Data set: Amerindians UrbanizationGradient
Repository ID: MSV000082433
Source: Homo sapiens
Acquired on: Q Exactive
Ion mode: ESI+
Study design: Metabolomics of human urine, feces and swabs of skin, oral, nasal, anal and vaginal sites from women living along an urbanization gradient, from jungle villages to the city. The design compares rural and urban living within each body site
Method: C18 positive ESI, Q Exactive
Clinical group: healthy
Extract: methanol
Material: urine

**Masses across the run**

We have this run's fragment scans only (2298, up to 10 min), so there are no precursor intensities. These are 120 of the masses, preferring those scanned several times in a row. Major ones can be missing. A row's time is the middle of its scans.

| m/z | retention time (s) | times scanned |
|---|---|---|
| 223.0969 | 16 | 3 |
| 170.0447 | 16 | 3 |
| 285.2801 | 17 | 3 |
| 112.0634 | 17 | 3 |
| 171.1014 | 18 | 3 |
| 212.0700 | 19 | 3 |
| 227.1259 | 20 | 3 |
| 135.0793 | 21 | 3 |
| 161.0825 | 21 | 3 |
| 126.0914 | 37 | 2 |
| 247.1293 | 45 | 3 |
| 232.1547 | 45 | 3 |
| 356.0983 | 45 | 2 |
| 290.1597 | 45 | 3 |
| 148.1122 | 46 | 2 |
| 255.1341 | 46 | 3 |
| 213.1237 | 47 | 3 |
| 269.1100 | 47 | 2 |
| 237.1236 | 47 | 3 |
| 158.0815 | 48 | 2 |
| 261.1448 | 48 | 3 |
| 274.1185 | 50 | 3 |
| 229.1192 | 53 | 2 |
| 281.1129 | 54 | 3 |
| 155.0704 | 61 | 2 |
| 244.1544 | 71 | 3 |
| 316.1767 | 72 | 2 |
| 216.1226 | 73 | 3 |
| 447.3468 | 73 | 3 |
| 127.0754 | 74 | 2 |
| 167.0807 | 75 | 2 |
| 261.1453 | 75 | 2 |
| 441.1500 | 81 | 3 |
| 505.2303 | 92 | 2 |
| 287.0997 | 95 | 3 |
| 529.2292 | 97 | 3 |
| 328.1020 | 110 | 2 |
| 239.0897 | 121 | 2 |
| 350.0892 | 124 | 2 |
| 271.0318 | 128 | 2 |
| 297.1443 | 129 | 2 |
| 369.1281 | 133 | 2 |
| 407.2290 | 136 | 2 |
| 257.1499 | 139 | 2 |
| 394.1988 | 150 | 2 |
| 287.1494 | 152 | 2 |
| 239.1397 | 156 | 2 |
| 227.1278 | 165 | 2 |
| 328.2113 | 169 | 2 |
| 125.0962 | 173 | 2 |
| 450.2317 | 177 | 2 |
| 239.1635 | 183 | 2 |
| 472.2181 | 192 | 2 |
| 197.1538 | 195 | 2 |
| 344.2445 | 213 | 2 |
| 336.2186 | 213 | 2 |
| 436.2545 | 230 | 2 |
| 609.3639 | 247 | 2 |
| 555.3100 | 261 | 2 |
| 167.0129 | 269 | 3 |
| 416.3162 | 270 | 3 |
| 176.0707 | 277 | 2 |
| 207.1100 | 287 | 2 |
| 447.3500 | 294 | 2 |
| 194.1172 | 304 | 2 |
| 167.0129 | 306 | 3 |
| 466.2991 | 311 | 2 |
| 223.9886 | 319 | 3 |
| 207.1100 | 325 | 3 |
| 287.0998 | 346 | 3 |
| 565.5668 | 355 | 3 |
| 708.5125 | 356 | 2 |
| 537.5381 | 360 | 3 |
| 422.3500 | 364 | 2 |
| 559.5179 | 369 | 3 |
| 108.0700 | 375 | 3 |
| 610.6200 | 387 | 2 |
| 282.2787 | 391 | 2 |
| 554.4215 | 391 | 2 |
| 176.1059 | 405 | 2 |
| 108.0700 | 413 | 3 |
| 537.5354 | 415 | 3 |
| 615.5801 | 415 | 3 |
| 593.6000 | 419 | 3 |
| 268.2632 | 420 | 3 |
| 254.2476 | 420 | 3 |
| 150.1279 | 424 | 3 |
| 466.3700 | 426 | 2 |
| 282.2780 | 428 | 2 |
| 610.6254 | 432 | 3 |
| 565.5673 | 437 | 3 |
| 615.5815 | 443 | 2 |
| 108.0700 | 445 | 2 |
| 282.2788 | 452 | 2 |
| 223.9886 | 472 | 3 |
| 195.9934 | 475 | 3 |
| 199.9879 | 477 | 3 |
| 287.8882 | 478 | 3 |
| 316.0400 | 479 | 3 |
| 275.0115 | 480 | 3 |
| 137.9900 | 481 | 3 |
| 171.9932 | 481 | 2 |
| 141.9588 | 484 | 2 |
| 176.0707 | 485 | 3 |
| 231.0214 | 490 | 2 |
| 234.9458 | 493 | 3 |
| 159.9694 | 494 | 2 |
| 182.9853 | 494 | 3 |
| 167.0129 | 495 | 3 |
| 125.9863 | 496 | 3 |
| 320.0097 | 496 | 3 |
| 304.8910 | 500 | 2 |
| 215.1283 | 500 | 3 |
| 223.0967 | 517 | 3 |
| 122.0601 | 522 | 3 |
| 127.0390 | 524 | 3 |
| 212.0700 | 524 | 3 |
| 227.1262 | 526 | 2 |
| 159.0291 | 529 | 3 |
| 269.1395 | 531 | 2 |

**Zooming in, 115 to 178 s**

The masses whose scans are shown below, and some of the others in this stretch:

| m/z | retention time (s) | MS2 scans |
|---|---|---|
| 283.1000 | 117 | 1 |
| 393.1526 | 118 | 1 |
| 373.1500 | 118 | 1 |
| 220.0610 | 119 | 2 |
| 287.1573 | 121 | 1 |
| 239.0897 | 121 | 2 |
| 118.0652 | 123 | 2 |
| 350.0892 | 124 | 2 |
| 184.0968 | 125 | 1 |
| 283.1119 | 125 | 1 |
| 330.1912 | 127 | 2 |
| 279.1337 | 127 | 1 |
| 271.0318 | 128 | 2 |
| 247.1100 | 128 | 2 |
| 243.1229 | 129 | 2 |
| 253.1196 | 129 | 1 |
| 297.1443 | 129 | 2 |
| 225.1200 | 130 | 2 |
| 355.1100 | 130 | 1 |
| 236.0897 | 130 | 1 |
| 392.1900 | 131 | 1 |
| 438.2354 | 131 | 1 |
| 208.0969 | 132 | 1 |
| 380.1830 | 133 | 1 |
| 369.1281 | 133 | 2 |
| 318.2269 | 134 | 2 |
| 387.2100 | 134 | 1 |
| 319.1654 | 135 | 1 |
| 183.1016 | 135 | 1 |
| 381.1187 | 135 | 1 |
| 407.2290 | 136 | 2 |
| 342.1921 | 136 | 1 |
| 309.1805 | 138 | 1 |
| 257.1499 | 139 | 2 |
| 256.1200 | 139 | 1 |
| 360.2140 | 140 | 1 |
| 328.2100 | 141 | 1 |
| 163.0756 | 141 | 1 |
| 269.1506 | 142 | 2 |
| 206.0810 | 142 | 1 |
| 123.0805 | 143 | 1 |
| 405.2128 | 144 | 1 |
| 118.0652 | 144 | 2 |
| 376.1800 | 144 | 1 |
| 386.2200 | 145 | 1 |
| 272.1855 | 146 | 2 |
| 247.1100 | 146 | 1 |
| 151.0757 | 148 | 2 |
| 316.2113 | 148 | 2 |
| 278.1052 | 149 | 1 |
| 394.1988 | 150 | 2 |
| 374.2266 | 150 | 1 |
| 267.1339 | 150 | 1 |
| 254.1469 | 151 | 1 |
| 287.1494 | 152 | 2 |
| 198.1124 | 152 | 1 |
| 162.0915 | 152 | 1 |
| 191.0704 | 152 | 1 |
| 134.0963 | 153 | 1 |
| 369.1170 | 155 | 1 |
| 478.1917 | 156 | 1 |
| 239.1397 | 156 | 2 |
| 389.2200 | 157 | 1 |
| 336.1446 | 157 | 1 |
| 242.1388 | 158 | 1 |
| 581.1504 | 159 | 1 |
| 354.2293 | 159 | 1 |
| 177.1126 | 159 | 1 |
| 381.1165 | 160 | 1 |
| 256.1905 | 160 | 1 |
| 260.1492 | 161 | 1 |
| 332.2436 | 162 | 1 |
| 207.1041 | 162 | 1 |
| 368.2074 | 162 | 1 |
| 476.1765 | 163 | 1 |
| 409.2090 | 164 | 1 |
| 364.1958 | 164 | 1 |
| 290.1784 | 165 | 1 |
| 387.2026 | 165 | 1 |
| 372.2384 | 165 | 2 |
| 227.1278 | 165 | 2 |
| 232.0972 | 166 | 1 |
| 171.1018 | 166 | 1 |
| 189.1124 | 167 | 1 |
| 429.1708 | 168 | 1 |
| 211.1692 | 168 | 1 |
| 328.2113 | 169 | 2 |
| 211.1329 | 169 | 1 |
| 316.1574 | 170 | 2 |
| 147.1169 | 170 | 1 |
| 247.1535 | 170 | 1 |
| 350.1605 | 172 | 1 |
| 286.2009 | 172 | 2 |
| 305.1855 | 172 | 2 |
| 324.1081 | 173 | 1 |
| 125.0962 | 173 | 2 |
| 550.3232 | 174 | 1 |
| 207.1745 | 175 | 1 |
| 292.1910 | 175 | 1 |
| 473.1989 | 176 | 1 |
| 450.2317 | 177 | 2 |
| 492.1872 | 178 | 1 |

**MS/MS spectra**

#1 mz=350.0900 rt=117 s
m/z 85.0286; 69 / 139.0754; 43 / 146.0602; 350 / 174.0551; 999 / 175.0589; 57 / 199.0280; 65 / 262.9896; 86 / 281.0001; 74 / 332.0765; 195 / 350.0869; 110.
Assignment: Small ions: 85.0286 C4H5O2+. Ranked ion formulas (unconfirmed): C13H20NO8S+, score 0.29. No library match.

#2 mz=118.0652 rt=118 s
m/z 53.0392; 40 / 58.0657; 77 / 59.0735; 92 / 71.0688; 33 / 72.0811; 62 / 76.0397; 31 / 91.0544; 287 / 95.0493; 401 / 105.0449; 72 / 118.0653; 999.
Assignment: Ion formula C8H8N+; adduct and structure open.

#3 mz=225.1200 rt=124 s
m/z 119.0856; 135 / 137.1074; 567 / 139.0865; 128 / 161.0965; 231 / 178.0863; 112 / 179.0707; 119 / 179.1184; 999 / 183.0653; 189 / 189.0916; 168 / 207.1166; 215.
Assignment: No formula scored well. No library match.

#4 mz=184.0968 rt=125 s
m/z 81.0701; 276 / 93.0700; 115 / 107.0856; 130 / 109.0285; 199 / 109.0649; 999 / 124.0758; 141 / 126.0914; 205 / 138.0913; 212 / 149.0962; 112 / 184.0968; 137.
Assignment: Ion formula C9H14NO3+; adduct and structure open. Likely class: Carboxylic acids and derivatives.
Assigned peaks:
  81.0701: C6H9+
  93.0700: C7H9+ (C2H5NO3 lost)
  107.0856: C8H11+ (CH3NO3 lost)
  109.0285: C6H5O2+ (C3H9NO lost)
  109.0649: C7H9O+ (C2H5NO2 lost)
  124.0758: C7H10NO+ (C2H4O2 lost)
  126.0914: C7H12NO+ (C2H2O2 lost)
  138.0913: C8H12NO+ (CH2O2 lost)
  184.0968: precursor

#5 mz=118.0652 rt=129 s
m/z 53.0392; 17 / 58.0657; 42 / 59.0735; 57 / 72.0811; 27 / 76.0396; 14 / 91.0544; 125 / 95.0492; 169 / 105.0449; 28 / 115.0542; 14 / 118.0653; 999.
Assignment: Ion formula C8H8N+; adduct and structure open. Possibly formed in the source.

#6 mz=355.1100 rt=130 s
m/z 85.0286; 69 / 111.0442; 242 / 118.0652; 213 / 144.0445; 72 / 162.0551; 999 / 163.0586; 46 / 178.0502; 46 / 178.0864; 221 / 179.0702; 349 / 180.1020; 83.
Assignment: Small ions: 118.0652 C8H8N+, 111.0442 C6H7O2+, 85.0286 C4H5O2+. No formula scored well. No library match.

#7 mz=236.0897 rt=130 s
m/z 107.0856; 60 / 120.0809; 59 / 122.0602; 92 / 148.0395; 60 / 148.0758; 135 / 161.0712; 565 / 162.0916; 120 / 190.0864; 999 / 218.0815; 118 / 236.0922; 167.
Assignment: Small ions: 122.0602 C7H8NO+, 120.0809 C8H10N+, 107.0856 C8H11+. No formula scored well. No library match.

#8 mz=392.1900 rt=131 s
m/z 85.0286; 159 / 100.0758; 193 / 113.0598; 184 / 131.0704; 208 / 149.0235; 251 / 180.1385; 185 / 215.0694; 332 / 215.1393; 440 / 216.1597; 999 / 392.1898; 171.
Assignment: Tentative composition C17H30NO9+. This scan alone may not settle the call.
Assigned peaks:
  85.0286: C4H5O2+
  100.0758: C5H10NO+
  113.0598: C6H9O2+
  131.0704: C6H11O3+
  149.0235: C8H5O3+
  180.1385: C11H18NO+
  215.0694: C13H11O3+
  216.1597: C11H22NO3+
  392.1898: precursor

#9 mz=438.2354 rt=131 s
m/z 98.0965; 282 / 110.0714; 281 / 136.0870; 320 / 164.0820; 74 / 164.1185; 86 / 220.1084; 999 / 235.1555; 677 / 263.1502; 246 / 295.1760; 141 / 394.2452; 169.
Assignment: Losses from the precursor: CO2 to 394.2452, C8H13NO5 to 235.1555. Small ions: 136.0870 C7H10N3+, 110.0714 C5H8N3+, 98.0965 C6H12N+. Often a marker: 110.0714 (histidine immonium); isomers are possible. Ranked ion formulas (unconfirmed): C20H32N5O6+, score 0.16. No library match.

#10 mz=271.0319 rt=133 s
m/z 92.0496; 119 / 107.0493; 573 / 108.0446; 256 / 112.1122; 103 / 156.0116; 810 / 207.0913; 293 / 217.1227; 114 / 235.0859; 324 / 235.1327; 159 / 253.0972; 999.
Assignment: Ion formula C9H11N4O2S2+; adduct and structure open.

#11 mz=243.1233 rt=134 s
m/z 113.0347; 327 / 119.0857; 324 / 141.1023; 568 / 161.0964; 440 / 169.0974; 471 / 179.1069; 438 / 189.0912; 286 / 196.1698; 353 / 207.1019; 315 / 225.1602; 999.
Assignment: Losses from the precursor: 2 H2O to 207.1019, 3 H2O to 189.0912, CH2O2 + H2O to 179.1069. Small ions: 169.0974 C8H13N2O2+, 119.0857 C9H11+. No formula scored well. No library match.

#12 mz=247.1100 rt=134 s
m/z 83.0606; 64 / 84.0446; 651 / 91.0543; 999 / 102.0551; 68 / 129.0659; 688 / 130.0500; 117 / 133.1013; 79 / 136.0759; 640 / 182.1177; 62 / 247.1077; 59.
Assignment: Likely formula C13H14N2O3 ([M+H]+, ion C13H15N2O3+).
Assigned peaks:
  83.0606: C4H7N2+
  84.0446: C4H6NO+
  91.0543: C7H7+
  102.0551: C4H8NO2+
  129.0659: C5H9N2O2+
  130.0500: C5H8NO3+
  133.1013: C10H13+
  136.0759: C8H10NO+
  247.1077: precursor

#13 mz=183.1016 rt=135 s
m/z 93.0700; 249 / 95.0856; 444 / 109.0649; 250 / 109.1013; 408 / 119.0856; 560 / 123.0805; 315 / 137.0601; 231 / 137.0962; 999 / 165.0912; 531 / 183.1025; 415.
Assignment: Level 3: related to the [M+H]+ ion of Dihydroactinidiolide, CC1(C)CCCC2(C)OC(=O)C=C12, with +O -CH2 (+1.9793 Da). Formula C10H14O3, [M+H]+. Treat the relationship as a lead only.
Assigned peaks:
  93.0700: C7H9+ (C3H6O3 lost)
  95.0856: C7H11+ (C3H4O3 lost)
  109.0649: C7H9O+ (C3H6O2 lost)
  109.1013: C8H13+ (C2H2O3 lost)
  119.0856: C9H11+ (CH2O2 + H2O lost)
  123.0805: C8H11O+ (C2H4O2 lost)
  137.0962: C9H13O+ (CH2O2 lost)
  165.0912: C10H13O2+ (H2O lost)
  183.1025: precursor

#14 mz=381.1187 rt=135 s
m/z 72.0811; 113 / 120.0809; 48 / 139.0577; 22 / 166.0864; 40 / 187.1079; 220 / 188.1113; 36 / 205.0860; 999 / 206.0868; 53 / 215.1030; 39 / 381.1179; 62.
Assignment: Tentative composition C18H21O9+. This scan alone may not settle the call.
Assigned peaks:
  205.0860: C12H13O3+
  381.1179: precursor

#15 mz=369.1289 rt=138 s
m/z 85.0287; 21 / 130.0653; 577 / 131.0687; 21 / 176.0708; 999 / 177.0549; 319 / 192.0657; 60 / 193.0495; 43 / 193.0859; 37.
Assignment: Likely formula C16H17NO8 ([M+NH4]+, ion C16H21N2O8+).
Assigned peaks:
  130.0653: C9H8N+
  176.0708: C10H10NO2+
  177.0549: C10H9O3+
  192.0657: C10H10NO3+
  193.0495: C10H9O4+
Structure candidates for C16H17NO8 [M+NH4]+, most likely first:
  Indolylacetylglucuronide, O=C(Cc1c[nH]c2ccccc12)OC1OC(C(=O)O)C(O)C(O)C1O: 13%
  O=C(O)Cc1cn(C2OC(C(=O)O)C(O)C(O)C2O)c2ccccc12 (in silico): 4%
  other: 83%

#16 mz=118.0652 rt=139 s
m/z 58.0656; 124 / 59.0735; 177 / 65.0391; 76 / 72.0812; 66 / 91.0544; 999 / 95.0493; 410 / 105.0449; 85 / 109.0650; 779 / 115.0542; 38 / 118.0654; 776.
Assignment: Ion formula C8H8N+; adduct and structure open. Possibly formed in the source.

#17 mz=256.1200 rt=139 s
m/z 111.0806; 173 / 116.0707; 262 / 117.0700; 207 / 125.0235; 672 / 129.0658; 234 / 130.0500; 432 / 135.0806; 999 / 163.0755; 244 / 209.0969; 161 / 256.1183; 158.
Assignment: Tentative composition C12H18NO5+.
Assigned peaks:
  111.0806: C7H11O+
  116.0707: C5H10NO2+
  117.0700: C9H9+
  125.0235: C6H5O3+
  130.0500: C5H8NO3+
  135.0806: C9H11O+
  163.0755: C10H11O2+ (C2H7NO3 lost)
  256.1183: precursor

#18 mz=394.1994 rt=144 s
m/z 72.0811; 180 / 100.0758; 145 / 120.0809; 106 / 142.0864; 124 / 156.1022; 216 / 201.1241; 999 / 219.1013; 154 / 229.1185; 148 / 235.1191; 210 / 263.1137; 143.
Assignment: Small ions: 156.1022 C8H14NO2+, 142.0864 C7H12NO2+, 120.0809 C8H10N+, 100.0758 C5H10NO+, 72.0811 C4H10N+. No formula scored well. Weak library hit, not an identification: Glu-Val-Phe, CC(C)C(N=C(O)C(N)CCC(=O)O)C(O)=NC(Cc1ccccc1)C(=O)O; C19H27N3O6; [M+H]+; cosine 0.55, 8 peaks.

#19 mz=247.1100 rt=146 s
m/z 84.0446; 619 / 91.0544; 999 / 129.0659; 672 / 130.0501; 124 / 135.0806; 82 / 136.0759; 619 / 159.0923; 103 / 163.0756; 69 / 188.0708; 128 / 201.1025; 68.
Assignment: Ranked ion formulas (unconfirmed): C10H19N2O3S+, score 0.87. The first would be C10H18N2O3S as [M+H]+. If C10H19N2O3S+: fragment formulas: 163.0756 C10H11O2+, 159.0923 C10H11N2+, 136.0759 C8H10NO+, 135.0806 C9H11O+, 130.0501 C5H8NO3+, 129.0659 C5H9N2O2+, 91.0544 C7H7+, 84.0446 C4H6NO+. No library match.

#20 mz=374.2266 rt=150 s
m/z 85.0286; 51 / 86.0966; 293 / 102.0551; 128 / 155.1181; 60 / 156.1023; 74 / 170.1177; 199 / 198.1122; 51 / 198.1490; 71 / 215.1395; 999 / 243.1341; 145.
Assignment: Likely formula C17H31N3O6 ([M+H]+, ion C17H32N3O6+). Likely class: Polypeptides.
Assigned peaks:
  85.0286: C4H5O2+
  86.0966: C5H12N+
  102.0551: C4H8NO2+
  155.1181: C8H15N2O+
  156.1023: C8H14NO2+
  170.1177: C9H16NO2+
  198.1122: C10H16NO3+
  198.1490: C11H20NO2+
  215.1395: C10H19N2O3+
  243.1341: C11H19N2O4+

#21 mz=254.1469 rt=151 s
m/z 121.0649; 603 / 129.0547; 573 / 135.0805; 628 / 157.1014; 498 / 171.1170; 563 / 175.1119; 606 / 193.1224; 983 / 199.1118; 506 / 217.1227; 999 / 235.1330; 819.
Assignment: Ion formula C14H21O4+; adduct and structure open. What was isolated is the M+1 isotope of that ion.

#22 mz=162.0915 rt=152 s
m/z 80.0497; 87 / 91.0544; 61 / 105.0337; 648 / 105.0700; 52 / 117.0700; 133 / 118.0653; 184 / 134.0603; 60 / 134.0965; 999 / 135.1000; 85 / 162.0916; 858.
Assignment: Ion formula C10H12NO+; adduct and structure open.
Assigned peaks:
  80.0497: C5H6N+ (C5H6O lost)
  91.0544: C7H7+ (C3H5NO lost)
  105.0337: C7H5O+ (C3H7N lost)
  105.0700: C8H9+ (C2H3NO lost)
  117.0700: C9H9+ (CH3NO lost)
  118.0653: C8H8N+ (C2H4O lost)
  134.0603: C8H8NO+ (C2H4 lost)
  134.0965: C9H12N+ (CO lost)
  162.0916: precursor

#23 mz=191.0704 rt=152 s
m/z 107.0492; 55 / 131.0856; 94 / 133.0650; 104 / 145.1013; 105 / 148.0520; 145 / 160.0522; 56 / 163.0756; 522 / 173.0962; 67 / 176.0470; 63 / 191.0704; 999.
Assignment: Ion formula C11H11O3+; adduct and structure open.
Assigned peaks:
  107.0492: C7H7O+ (C4H4O2 lost)
  133.0650: C9H9O+ (C2H2O2 lost)
  148.0520: C9H8O2+•
  160.0522: C10H8O2+•
  163.0756: C10H11O2+ (CO lost)
  176.0470: C10H8O3+•
  191.0704: precursor

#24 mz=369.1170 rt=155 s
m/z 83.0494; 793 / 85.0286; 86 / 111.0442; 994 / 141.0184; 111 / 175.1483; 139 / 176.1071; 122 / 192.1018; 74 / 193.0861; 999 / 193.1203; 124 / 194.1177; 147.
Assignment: Likely formula C17H20O9 ([M+H]+, ion C17H21O9+).
Assigned peaks:
  83.0494: C5H7O+
  85.0286: C4H5O2+
  111.0442: C6H7O2+
  141.0184: C6H5O4+
  175.1483: C13H19+
  193.0861: C11H13O3+

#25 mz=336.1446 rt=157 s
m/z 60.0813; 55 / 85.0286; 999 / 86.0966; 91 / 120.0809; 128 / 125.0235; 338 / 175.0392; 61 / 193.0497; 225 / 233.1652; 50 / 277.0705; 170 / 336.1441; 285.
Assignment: Ion formula C17H22NO6+; adduct and structure open.
Assigned peaks:
  60.0813: C3H10N+
  85.0286: C4H5O2+
  86.0966: C5H12N+
  120.0809: C8H10N+
  125.0235: C6H5O3+
  175.0392: C10H7O3+
  193.0497: C10H9O4+
  277.0705: C14H13O6+ (C3H9N lost)
  336.1441: precursor

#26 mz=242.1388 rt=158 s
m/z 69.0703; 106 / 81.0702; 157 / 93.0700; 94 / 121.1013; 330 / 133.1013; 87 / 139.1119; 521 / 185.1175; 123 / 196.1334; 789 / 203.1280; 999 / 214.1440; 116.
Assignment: Ion formula C12H20NO4+; adduct and structure open.
Assigned peaks:
  69.0703: C5H9+
  81.0702: C6H9+
  93.0700: C7H9+
  121.1013: C9H13+
  133.1013: C10H13+
  139.1119: C9H15O+
  185.1175: C10H17O3+ (C2H3NO lost)
  196.1334: C11H18NO2+ (CH2O2 lost)
  203.1280: C10H19O4+ (C2HN lost)
  214.1440: C11H20NO3+ (CO lost)

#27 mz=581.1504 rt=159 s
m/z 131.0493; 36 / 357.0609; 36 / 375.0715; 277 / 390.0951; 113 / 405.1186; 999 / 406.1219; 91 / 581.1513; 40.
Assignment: Ion formula C26H29O15+; adduct and structure open. Likely class: Flavonoids.
Assigned peaks:
  375.0715: C18H15O9+
  390.0951: C19H18O9+•
  405.1186: C20H21O9+
  581.1513: precursor

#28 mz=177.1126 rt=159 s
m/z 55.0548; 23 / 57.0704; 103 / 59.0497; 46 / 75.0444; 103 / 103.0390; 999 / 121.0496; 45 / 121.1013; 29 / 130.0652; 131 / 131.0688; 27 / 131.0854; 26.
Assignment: [M+H]+ of C8H16O4, probably (2-butoxyethoxy)acetic acid, CCCCOCCOCC(=O)O. Likely class: Carboxylic acids and derivatives.
Assigned peaks:
  57.0704: C4H9+
  59.0497: C3H7O+
  75.0444: C3H7O2+
  103.0390: C4H7O3+ (C4H10O lost)
  121.0496: C4H9O4+ (C4H8 lost)
Structure candidates for C8H16O4 [M+H]+, most likely first:
  (2-butoxyethoxy)acetic acid, CCCCOCCOCC(=O)O: 70%
  other: 30%

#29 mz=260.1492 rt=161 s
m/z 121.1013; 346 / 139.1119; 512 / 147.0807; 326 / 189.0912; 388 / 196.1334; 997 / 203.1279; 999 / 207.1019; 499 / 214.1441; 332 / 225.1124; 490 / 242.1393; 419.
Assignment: [M+H]+ of C12H21NO5, probably 10-(carboxymethylamino)-10-oxodecanoic acid, O=C(O)CCCCCCCCC(=O)NCC(=O)O. Likely class: Carboxylic acids and derivatives.
Assigned peaks:
  121.1013: C9H13+
  139.1119: C9H15O+
  147.0807: C10H11O+
  189.0912: C12H13O2+
  196.1334: C11H18NO2+ (CH2O2 + H2O lost)
  203.1279: C10H19O4+ (C2H3NO lost)
  207.1019: C12H15O3+ (2 H2O + NH3 lost)
  214.1441: C11H20NO3+ (CH2O2 lost)
  225.1124: C12H17O4+ (H2O + NH3 lost)
  242.1393: C12H20NO4+ (H2O lost)
Structure candidates for C12H21NO5 [M+H]+, most likely first:
  10-(carboxymethylamino)-10-oxodecanoic acid, O=C(O)CCCCCCCCC(=O)NCC(=O)O: 74%
  other: 26%

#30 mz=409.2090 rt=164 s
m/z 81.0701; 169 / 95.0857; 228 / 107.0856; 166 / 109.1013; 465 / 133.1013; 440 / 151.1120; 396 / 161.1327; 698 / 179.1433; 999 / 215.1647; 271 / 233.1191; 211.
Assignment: Small ions: 161.1327 C12H17+, 151.1120 C10H15O+, 133.1013 C10H13+, 109.1013 C8H13+, 107.0856 C8H11+, 95.0857 C7H11+, 81.0701 C6H9+. Ranked ion formulas (unconfirmed): C19H29N4O6+, score 0.09. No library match.

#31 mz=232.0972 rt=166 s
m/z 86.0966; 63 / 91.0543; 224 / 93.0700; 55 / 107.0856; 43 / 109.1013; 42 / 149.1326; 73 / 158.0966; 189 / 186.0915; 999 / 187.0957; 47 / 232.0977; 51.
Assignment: Likely formula C13H13NO3 ([M+H]+, ion C13H14NO3+).
Assigned peaks:
  91.0543: C7H7+
  93.0700: C7H9+
  107.0856: C8H11+
  158.0966: C11H12N+ (C2H2O3 lost)
  186.0915: C12H12NO+ (CH2O2 lost)
  232.0977: precursor

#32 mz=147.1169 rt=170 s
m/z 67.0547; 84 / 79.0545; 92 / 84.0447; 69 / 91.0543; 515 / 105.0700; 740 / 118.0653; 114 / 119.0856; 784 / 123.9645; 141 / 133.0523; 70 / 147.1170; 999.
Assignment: Ion formula C11H15+; adduct and structure open. Possibly formed in the source.
Assigned peaks:
  67.0547: C5H7+ (C6H8 lost)
  79.0545: C6H7+ (C5H8 lost)
  91.0543: C7H7+ (C4H8 lost)
  105.0700: C8H9+ (C3H6 lost)
  119.0856: C9H11+ (C2H4 lost)
  147.1170: precursor

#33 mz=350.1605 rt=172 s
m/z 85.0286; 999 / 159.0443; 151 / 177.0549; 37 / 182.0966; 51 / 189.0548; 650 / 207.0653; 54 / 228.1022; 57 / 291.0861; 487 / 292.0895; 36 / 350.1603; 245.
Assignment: Ion formula C18H24NO6+; adduct and structure open.
Assigned peaks:
  85.0286: C4H5O2+
  159.0443: C10H7O2+
  182.0966: C13H12N+
  189.0548: C11H9O3+
  207.0653: C11H11O4+
  228.1022: C14H14NO2+
  291.0861: C15H15O6+ (C3H9N lost)
  350.1603: precursor

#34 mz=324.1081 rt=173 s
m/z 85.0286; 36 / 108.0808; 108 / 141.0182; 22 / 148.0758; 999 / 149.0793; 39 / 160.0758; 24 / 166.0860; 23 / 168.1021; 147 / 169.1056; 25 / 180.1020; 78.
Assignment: Likely formula C15H17NO7 ([M+H]+, ion C15H18NO7+).
Assigned peaks:
  108.0808: C7H10N+
  148.0758: C9H10NO+
  168.1021: C9H14NO2+
  180.1020: C10H14NO2+

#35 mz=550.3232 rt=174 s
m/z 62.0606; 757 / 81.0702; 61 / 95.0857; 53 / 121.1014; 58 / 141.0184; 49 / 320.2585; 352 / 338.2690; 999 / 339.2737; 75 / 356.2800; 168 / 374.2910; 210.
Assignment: Ion formula C26H48NO11+; adduct and structure open.
Assigned peaks:
  62.0606: C2H8NO+
  81.0702: C6H9+
  95.0857: C7H11+
  121.1014: C9H13+
  141.0184: C6H5O4+
  320.2585: C20H34NO2+
  338.2690: C20H36NO3+
  356.2800: C20H38NO4+
  374.2910: C20H40NO5+

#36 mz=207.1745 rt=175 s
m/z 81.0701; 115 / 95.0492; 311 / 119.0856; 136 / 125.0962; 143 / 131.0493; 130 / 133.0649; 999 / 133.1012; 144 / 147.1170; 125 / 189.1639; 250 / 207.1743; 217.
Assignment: Ion formula C14H23O+; adduct and structure open.
Assigned peaks:
  81.0701: C6H9+
  95.0492: C6H7O+
  119.0856: C9H11+ (C5H12O lost)
  125.0962: C8H13O+ (C6H10 lost)
  133.1012: C10H13+ (C4H10O lost)
  147.1170: C11H15+ (C3H8O lost)
  189.1639: C14H21+ (H2O lost)
  207.1743: precursor

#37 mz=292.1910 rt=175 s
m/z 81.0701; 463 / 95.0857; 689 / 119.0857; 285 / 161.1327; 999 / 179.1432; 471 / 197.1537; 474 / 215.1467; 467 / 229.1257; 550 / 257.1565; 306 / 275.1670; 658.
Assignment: Ion formula C17H26NO3+; adduct and structure open. This ion alone may not settle the call.
Assigned peaks:
  81.0701: C6H9+
  95.0857: C7H11+
  119.0857: C9H11+
  161.1327: C12H17+
  179.1432: C12H19O+
  197.1537: C12H21O2+ (C5H5NO lost)

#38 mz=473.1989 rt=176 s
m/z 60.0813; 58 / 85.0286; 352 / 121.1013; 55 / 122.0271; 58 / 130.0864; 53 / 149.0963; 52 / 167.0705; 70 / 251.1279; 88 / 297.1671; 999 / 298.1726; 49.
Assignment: Tentative composition C20H34NaO11+.
Assigned peaks:
  85.0286: C4H5O2+
  121.1013: C9H13+
  149.0963: C10H13O+
  167.0705: C9H11O3+
  251.1279: C14H19O4+
  297.1671: C14H26NaO5+

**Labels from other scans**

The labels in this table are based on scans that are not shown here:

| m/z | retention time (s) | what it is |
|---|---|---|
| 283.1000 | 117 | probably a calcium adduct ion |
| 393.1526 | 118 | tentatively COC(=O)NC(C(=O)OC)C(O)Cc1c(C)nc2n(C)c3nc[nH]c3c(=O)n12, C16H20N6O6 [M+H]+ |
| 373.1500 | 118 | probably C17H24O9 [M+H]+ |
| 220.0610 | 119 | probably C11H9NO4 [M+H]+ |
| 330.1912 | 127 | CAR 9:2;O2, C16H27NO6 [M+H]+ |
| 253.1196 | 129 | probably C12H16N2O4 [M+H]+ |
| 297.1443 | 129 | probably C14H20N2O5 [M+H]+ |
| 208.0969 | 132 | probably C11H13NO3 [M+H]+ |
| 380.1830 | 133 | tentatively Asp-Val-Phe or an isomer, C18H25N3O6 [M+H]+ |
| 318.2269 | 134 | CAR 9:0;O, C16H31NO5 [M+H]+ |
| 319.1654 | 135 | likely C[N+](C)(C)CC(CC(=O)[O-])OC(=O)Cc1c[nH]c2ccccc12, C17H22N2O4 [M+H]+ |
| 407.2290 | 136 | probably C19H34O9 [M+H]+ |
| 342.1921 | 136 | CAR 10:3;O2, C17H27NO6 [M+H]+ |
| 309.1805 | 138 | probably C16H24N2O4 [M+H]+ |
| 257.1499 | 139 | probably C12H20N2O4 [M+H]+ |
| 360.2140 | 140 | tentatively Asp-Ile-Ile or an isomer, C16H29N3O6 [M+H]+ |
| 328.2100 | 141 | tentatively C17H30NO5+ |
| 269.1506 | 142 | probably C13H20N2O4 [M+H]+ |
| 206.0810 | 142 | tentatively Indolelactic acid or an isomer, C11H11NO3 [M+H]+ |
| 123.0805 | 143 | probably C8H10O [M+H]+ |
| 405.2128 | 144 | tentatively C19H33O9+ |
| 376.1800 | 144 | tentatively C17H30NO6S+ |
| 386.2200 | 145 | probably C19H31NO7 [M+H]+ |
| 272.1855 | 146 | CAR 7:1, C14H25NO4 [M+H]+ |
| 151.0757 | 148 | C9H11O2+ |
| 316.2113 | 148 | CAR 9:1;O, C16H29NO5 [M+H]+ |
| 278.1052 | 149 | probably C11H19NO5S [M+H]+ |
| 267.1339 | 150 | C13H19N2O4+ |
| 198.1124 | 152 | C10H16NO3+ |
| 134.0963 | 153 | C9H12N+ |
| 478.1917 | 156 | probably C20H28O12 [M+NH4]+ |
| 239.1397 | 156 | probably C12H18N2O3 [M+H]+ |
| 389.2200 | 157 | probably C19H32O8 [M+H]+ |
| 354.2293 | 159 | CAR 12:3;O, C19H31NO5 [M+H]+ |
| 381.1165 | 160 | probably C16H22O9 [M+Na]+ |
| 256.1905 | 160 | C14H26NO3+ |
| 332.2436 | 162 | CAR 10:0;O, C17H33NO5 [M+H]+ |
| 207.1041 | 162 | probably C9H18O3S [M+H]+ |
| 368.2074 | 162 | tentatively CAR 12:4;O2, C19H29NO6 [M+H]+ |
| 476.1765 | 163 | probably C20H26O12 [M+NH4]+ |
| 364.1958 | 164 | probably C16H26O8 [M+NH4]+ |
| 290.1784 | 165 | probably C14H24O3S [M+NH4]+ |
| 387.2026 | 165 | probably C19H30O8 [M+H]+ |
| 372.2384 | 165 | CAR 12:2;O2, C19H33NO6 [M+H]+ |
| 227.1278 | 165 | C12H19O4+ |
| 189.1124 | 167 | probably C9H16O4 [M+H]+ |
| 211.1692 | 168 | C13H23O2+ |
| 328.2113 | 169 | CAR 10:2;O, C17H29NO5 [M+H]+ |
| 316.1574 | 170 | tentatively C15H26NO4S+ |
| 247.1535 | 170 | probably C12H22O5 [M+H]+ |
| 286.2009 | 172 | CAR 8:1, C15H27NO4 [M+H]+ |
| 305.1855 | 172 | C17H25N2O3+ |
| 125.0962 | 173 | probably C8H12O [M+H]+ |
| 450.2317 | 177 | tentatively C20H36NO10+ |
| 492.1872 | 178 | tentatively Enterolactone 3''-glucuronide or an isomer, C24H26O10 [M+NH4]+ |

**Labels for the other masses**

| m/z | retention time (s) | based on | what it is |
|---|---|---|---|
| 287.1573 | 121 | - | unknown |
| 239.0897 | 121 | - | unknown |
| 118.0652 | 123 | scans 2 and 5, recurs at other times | probably C8H8N+ (perhaps background, or a peak's tail) |
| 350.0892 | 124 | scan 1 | unknown |
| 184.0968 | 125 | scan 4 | C9H14NO3+ |
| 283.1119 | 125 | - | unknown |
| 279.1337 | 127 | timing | probably [M+H-H2O]+ of the molecule that gives 297.1443 (C14H20N2O5) |
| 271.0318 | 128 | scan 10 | probably C9H11N4O2S2+ |
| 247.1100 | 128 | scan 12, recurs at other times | probably C13H14N2O3 [M+H]+ (perhaps background, or a peak's tail) |
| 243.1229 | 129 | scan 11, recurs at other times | unknown (perhaps background, or a peak's tail) |
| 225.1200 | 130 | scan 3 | unknown |
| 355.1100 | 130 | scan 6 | unknown |
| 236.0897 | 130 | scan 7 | unknown |
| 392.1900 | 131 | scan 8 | tentatively C17H30NO9+ |
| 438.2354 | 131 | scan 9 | unknown |
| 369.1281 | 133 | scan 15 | probably C16H17NO8 [M+NH4]+ |
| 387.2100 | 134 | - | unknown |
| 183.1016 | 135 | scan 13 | probably C10H14O3 [M+H]+ |
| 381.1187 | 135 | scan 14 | tentatively C18H21O9+ |
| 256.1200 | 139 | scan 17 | tentatively C12H18NO5+ |
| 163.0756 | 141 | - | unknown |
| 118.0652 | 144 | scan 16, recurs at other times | probably C8H8N+ (perhaps background, or a peak's tail) |
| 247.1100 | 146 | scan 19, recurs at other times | unknown (perhaps background, or a peak's tail) |
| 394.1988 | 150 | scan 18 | unknown |
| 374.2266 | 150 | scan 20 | probably C17H31N3O6 [M+H]+ |
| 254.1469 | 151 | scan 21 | perhaps an isotope peak of C14H21O4+ |
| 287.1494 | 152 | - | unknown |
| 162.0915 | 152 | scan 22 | C10H12NO+ |
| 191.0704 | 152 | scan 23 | C11H11O3+ |
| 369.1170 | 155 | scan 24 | probably C17H20O9 [M+H]+ |
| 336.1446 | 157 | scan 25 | C17H22NO6+ |
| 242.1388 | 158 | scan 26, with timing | probably [M+H-H2O]+ of the molecule that gives 260.1492 (likely 10-(carboxymethylamino)-10-oxodecanoic acid) |
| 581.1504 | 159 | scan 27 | C26H29O15+ |
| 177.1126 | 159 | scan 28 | likely (2-butoxyethoxy)acetic acid, C8H16O4 [M+H]+, usually a lab contaminant |
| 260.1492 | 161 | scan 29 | likely 10-(carboxymethylamino)-10-oxodecanoic acid, C12H21NO5 [M+H]+ |
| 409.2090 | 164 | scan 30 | unknown |
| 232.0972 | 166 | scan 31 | probably C13H13NO3 [M+H]+ |
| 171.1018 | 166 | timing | probably [M+H-H2O]+ of the molecule that gives 189.1124 (C9H16O4) |
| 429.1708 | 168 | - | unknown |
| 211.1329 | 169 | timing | probably [M+H-2H2O]+ of the molecule that gives 247.1535 (C12H22O5) |
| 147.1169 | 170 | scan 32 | C11H15+ |
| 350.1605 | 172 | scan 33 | C18H24NO6+ |
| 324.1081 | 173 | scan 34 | probably C15H17NO7 [M+H]+ |
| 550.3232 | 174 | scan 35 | C26H48NO11+ |
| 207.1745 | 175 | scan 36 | C14H23O+ |
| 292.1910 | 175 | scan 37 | probably C17H26NO3+ |
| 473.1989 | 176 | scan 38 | tentatively C20H34NaO11+ |

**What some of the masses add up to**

- At 129 s, 2 masses probably come from one molecule, C14H20N2O5: 297.1443 [M+H]+ and 279.1337 [M+H-H2O]+.
- At 161 s, 2 masses probably come from one molecule, likely 10-(carboxymethylamino)-10-oxodecanoic acid (C12H21NO5): 260.1492 [M+H]+ and 242.1388 [M+H-H2O]+.
- At 167 s, 2 masses probably come from one molecule, C9H16O4: 189.1124 [M+H]+ and 171.1018 [M+H-H2O]+.
- At 170 s, 2 masses probably come from one molecule, C12H22O5: 247.1535 [M+H]+ and 211.1329 [M+H-2H2O]+.